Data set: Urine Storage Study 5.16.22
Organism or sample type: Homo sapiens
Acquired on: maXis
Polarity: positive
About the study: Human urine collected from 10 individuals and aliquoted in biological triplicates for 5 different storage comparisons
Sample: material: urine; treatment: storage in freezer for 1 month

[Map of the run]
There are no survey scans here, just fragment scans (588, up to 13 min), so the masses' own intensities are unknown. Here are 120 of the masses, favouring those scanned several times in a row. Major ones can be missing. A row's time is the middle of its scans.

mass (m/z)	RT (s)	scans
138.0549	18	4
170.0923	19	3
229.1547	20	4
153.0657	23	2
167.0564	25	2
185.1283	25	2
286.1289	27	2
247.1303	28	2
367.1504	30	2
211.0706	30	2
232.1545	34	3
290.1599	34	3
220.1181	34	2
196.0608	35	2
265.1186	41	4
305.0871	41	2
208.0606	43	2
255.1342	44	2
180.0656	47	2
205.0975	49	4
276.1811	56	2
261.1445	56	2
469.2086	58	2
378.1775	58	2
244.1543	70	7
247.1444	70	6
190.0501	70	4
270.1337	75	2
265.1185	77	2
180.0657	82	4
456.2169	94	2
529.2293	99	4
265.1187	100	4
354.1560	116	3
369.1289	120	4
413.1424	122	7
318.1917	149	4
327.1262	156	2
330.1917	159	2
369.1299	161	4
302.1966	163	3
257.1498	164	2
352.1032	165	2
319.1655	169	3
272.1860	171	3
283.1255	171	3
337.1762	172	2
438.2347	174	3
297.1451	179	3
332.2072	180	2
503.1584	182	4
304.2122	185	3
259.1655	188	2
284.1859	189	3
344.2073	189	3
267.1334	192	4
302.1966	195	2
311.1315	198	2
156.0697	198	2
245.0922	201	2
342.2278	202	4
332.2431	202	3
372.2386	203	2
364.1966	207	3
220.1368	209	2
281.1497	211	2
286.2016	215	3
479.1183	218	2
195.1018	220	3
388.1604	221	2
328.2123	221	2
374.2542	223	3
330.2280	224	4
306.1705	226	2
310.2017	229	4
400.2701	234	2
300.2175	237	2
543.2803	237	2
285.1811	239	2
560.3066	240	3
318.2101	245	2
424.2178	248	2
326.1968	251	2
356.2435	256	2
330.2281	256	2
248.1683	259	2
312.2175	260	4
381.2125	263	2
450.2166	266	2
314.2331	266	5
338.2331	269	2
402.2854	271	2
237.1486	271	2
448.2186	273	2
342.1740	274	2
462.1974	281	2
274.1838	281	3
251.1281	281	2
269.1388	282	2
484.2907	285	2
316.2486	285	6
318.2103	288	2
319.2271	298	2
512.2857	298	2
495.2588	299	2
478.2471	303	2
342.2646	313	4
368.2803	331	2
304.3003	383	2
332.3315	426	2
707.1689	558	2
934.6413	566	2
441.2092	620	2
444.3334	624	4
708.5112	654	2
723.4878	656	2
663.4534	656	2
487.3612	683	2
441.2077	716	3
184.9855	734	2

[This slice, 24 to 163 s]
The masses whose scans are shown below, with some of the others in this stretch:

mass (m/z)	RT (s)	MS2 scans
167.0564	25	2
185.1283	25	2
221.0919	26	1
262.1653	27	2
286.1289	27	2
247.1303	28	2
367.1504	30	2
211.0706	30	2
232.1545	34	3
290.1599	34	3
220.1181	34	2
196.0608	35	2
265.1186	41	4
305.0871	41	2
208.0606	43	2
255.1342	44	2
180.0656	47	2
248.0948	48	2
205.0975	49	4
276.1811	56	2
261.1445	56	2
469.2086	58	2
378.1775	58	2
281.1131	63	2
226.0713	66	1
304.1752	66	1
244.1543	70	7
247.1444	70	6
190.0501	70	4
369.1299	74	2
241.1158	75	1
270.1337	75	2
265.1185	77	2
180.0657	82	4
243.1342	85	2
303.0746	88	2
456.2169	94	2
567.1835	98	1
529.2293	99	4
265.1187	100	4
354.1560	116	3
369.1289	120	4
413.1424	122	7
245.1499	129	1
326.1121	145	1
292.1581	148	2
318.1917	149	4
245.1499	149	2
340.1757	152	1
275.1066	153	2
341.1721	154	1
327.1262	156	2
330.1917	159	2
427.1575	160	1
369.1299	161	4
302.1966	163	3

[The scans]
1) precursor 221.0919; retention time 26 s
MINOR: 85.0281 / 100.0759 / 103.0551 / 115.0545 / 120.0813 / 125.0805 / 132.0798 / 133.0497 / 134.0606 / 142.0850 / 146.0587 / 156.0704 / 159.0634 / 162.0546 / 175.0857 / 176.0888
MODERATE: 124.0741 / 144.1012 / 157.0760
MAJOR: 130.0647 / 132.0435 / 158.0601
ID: C11H13N2O3+; most likely C11H12N2O3 as [M+H]+. No structure assigned. Confidence 0.93. Likely class: Indoles and derivatives. A better scan would help confirm this.
Ranked candidates for C11H12N2O3 [M+H]+: Oxindolylalanine, NC(CC1C(=O)Nc2ccccc21)C(=O)O (0.35) | 2-amino-3-(3-hydroxyindol-3-yl)propanoic acid, NC(CC1(O)C=Nc2ccccc21)C(=O)O (0.05) | 2-(3-amino-2-oxo-3,4-dihydro-1H-quinolin-4-yl)acetic acid, NC1C(=O)Nc2ccccc2C1CC(=O)O (0.04) | other (0.56)

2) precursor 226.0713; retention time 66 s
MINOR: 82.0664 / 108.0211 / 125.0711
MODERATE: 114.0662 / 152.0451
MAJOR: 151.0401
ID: Composition C10H12NO5+; not identified further. A better scan would help confirm this.

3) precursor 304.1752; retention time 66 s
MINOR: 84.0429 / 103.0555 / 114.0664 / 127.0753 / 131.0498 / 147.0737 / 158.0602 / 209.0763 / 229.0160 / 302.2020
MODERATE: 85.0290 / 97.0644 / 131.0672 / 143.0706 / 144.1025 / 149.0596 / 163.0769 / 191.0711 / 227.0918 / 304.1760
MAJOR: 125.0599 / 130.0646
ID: Assigned product ions: 191.0711 C11H11O3+, 149.0596 C9H9O2+, 130.0646 C9H8N+, 125.0599 C7H9O2+, 97.0644 C6H9O+, 85.0290 C4H5O2+. Likely the lipid CAR 7:1;O2 (C14H25NO6, [M+H]+). Confidence 0.75.

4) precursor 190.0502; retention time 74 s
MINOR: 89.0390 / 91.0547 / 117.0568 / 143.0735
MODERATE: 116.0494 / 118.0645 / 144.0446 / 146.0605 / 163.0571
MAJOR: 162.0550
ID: Fragment formulas: 162.0550 C9H8NO2+, 144.0446 C9H6NO+. Likely Kynurenic acid, O=C(O)c1cc(=O)c2ccccc2[nH]1 (C10H7NO3, [M+H]+). Confidence 0.75. Likely class: Quinolines and derivatives.
Ranked candidates for C10H7NO3 [M+H]+: Kynurenic acid, O=C(O)c1cc(=O)c2ccccc2[nH]1 (0.75) | 8-hydroxy-2-quinolinecarboxylic acid, O=C(O)c1ccc2cccc(O)c2n1 (0.05) | other (0.20)

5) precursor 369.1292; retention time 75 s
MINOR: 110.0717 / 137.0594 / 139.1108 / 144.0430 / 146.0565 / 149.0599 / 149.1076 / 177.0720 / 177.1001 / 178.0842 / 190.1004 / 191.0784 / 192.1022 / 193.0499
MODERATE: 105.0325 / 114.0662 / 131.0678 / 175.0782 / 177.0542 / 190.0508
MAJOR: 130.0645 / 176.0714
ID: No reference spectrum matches. No formula scored well. Small ions: 149.1076 C9H13N2+, 114.0662 C4H8N3O+, 110.0717 C5H8N3+.

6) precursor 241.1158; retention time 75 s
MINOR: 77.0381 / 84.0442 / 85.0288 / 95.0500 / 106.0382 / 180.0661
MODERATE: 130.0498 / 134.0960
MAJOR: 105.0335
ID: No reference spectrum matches. No formula scored well. Small ions: 130.0498 C5H8NO3+, 85.0288 C4H5O2+, 84.0442 C4H6NO+.

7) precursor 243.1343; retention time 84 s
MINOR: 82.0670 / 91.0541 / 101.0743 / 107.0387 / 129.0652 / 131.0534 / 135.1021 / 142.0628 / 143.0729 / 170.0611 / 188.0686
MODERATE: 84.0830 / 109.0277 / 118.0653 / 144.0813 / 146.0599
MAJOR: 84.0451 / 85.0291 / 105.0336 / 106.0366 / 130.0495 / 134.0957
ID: Fragments: 130.0495 C5H8NO3+, 85.0291 C4H5O2+. Ion formula probably C11H19N2O4+. Confidence 0.66.

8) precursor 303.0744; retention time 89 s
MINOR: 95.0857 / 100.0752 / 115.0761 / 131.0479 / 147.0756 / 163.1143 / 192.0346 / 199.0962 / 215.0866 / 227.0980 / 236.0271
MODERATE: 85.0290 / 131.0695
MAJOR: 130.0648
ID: Likely Phenylacetylglutamine, NC(=O)CCC(NC(=O)Cc1ccccc1)C(=O)O (C13H16N2O4, [M+K]+). This ion alone may not settle the call. Confidence 0.72.

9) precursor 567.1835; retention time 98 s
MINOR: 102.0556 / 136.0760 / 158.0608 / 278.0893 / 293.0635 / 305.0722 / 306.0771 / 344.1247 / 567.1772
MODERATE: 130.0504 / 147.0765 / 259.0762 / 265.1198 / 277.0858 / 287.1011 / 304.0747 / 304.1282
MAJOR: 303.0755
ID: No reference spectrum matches. No formula scored well. Small ions: 147.0765 C5H11N2O3+, 130.0504 C5H8NO3+.

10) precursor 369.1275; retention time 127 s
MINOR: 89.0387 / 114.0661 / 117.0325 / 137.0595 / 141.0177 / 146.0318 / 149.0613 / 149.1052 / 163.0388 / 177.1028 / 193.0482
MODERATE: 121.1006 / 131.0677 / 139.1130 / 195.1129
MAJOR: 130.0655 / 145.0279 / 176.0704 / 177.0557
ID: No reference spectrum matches. No formula scored well. Small ions: 130.0655 C9H8N+, 114.0661 C4H8N3O+.

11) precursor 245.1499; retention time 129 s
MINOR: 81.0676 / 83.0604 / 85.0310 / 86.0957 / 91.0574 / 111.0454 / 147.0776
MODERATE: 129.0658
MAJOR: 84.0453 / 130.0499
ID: [M+H]+ of C11H20N2O4; a weak lead is hexanoylglutamine, CCCCCC(=O)NC(CCC(N)=O)C(=O)O or something close to it. This spectrum alone may not be enough to confirm it. Confidence 0.56.
Ranked candidates for C11H20N2O4 [M+H]+: hexanoylglutamine, CCCCCC(=O)NC(CCC(N)=O)C(=O)O (0.35) | other (0.65)

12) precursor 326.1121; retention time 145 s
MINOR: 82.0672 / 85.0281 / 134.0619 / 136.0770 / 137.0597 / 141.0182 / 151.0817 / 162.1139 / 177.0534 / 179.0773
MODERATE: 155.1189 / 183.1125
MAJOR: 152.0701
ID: C15H17N3NaO4+; most likely C15H17N3O4 as [M+Na]+. No structure assigned. This ion alone may not settle the call. Confidence 0.73.

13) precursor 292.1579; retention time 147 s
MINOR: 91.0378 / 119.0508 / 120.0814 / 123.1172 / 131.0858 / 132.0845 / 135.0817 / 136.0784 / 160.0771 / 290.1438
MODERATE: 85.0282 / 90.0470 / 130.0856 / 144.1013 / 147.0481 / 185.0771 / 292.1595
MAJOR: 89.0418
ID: Fragment formulas: 147.0481 C6H11O2S+, 144.1013 C7H14NO2+, 132.0845 C6H14NS+, 130.0856 C6H12NO2+, 89.0418 C4H9S+, 85.0282 C4H5O2+. Ion formula probably C13H26NO4S+. Confidence 0.78.

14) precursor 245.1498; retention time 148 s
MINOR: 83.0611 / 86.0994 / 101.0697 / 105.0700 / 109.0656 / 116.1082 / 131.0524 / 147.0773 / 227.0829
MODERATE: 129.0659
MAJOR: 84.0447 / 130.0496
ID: Assigned product ions: 130.0496 C5H8NO3+, 84.0447 C4H6NO+. Likely hexanoylglutamine, CCCCCC(=O)NC(CCC(N)=O)C(=O)O (C11H20N2O4, [M+H]+). Confidence 0.77. Likely class: Carboxylic acids and derivatives.
Ranked candidates for C11H20N2O4 [M+H]+: hexanoylglutamine, CCCCCC(=O)NC(CCC(N)=O)C(=O)O (0.77) | other (0.23)

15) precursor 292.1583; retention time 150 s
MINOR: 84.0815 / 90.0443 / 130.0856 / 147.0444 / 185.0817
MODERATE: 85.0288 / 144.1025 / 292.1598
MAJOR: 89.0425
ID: Fragment formulas: 144.1025 C7H14NO2+, 89.0425 C4H9S+. Ion formula probably C13H26NO4S+. Confidence 0.78.

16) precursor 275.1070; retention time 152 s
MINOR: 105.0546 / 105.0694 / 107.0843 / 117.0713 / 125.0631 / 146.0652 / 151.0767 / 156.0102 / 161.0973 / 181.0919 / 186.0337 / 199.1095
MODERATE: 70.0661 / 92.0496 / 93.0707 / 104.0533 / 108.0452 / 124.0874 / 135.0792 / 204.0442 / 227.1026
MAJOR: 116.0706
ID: C11H19N2O4S+; most likely C11H18N2O4S as [M+H]+. No structure assigned. Confidence 0.89.
Ranked candidates for C11H18N2O4S [M+H]+: CSCCC(NC=O)C(=O)N1CCCC1C(=O)O (in silico) (0.22) | other (0.78)

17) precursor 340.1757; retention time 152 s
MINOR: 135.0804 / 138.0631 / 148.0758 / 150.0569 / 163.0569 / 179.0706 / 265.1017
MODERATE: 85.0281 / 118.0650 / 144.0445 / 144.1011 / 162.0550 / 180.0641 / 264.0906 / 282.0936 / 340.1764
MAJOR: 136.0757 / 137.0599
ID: Assigned ions: 162.0550 C9H8NO2+, 137.0599 C8H9O2+, 136.0757 C8H10NO+. C17H26NO6+; most likely C17H25NO6 as [M+H]+. No structure assigned. Confidence 0.88.
Ranked candidates for C17H25NO6 [M+H]+: COc1cc(CCC(=O)OC(CC(=O)[O-])C[N+](C)(C)C)ccc1O (in silico) (0.13) | other (0.87)

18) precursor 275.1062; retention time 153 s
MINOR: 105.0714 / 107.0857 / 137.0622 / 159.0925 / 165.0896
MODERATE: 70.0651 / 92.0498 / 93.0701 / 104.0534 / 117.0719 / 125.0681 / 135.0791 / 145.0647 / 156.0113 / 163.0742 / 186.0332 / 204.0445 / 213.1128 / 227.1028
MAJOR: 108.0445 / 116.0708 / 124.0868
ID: Assigned ions: 227.1028 C10H15N2O4+, 156.0113 C6H6NO2S+, 116.0708 C5H10NO2+, 108.0445 C6H6NO+, 104.0534 C4H10NS+, 92.0498 C6H6N+. C11H19N2O4S+; most likely C11H18N2O4S as [M+H]+. No structure assigned. Confidence 0.88.
Ranked candidates for C11H18N2O4S [M+H]+: CSCCC(NC=O)C(=O)N1CCCC1C(=O)O (in silico) (0.22) | other (0.78)

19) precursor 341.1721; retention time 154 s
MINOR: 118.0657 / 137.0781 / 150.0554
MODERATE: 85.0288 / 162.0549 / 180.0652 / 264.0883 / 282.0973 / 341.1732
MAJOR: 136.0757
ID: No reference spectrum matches. No formula scored well. Precursor loses C3H9N to 282.0973. Small ions: 136.0757 C8H10NO+, 85.0288 C4H5O2+.

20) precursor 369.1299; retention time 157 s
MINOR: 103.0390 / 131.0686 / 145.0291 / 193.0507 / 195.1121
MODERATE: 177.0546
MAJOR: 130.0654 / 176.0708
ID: C16H21N2O8+; most likely C16H17NO8 as [M+NH4]+. No structure assigned. Confidence 0.77.
Ranked candidates for C16H17NO8 [M+NH4]+: Indolylacetylglucuronide, O=C(Cc1c[nH]c2ccccc12)OC1OC(C(=O)O)C(O)C(O)C1O (0.13) | O=C(O)Cc1cn(C2OC(C(=O)O)C(O)C(O)C2O)c2ccccc12 (in silico) (0.04) | other (0.83)

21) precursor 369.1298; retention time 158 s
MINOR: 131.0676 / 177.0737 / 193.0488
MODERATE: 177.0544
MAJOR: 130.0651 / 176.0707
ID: Fragment formulas: 193.0488 C10H9O4+, 177.0544 C10H9O3+, 176.0707 C10H10NO2+, 130.0651 C9H8N+. C16H21N2O8+; most likely C16H17NO8 as [M+NH4]+. No structure assigned. Confidence 0.77.
Ranked candidates for C16H17NO8 [M+NH4]+: Indolylacetylglucuronide, O=C(Cc1c[nH]c2ccccc12)OC1OC(C(=O)O)C(O)C(O)C1O (0.13) | O=C(O)Cc1cn(C2OC(C(=O)O)C(O)C(O)C2O)c2ccccc12 (in silico) (0.04) | other (0.83)

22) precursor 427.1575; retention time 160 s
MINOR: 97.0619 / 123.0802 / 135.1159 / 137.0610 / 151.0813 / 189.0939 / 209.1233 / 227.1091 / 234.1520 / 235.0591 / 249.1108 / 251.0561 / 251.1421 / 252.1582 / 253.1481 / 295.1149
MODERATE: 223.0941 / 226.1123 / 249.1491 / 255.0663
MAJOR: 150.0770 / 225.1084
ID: Fragment formulas: 295.1149 C11H15N6O4+, 225.1084 C7H17N2O6+, 223.0941 C8H11N6O2+, 135.1159 C10H15+, 123.0802 C8H11O+. [M+H]+ of C16H22N6O8; best candidate, uncertain: CC(O)C(NC(=O)N(C)c1ncnc2c1ncn2C1OC(CO)C(O)C1O)C(=O)O. Confidence 0.52.
Ranked candidates for C16H22N6O8 [M+H]+: CC(O)C(NC(=O)N(C)c1ncnc2c1ncn2C1OC(CO)C(O)C1O)C(=O)O (0.52) | other (0.48)

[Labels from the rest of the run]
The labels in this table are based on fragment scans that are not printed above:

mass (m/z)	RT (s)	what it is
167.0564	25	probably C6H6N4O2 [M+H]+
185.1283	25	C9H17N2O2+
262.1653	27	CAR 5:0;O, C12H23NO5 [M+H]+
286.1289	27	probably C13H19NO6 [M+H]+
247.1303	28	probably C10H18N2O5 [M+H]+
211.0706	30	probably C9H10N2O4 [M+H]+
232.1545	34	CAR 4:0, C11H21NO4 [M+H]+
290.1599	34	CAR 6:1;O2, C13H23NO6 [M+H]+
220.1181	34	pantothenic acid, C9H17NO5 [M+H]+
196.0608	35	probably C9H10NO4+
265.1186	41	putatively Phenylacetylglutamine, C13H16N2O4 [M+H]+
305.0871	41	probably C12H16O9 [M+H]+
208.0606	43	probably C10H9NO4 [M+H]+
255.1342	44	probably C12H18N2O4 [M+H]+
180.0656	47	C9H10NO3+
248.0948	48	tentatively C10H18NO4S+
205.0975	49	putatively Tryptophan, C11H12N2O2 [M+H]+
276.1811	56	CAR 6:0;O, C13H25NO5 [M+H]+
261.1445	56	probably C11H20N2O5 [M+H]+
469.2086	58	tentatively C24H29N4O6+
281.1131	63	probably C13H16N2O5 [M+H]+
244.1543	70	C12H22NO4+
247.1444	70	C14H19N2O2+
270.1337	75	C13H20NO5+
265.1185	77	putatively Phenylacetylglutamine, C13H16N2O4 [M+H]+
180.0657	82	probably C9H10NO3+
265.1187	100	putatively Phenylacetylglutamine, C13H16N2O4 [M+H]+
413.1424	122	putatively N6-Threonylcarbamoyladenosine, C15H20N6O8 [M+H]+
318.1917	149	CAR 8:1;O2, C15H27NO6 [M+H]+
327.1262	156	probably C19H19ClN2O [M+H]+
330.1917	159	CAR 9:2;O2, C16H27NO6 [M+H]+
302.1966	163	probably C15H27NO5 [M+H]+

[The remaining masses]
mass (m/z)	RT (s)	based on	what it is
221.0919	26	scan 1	probably C11H12N2O3 [M+H]+
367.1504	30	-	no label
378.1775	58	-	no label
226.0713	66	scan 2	probably C10H12NO5+
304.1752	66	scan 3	likely CAR 7:1;O2, C14H25NO6 [M+H]+
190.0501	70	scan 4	likely Kynurenic acid, C10H7NO3 [M+H]+
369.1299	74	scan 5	no label
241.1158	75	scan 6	no label
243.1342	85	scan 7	tentatively C11H19N2O4+
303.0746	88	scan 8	likely Phenylacetylglutamine, C13H16N2O4 [M+K]+
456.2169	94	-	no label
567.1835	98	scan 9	no label
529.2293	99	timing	probably [2M+H]+ of the molecule that gives 265.1187 (putatively Phenylacetylglutamine)
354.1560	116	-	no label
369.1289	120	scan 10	no label
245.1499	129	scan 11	tentatively hexanoylglutamine or an isomer, C11H20N2O4 [M+H]+
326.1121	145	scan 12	probably C15H17N3O4 [M+Na]+
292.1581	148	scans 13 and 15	tentatively C13H26NO4S+
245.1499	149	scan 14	likely hexanoylglutamine, C11H20N2O4 [M+H]+
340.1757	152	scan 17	probably C17H25NO6 [M+H]+
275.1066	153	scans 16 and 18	probably C11H18N2O4S [M+H]+
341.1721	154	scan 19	no label
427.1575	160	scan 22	tentatively CC(O)C(NC(=O)N(C)c1ncnc2c1ncn2C1OC(CO)C(O)C1O)C(=O)O, C16H22N6O8 [M+H]+
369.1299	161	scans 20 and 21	probably C16H17NO8 [M+NH4]+

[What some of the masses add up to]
- At 100 s, 2 masses probably come from one molecule, putatively Phenylacetylglutamine (C13H16N2O4): 265.1187 [M+H]+ and 529.2293 [2M+H]+.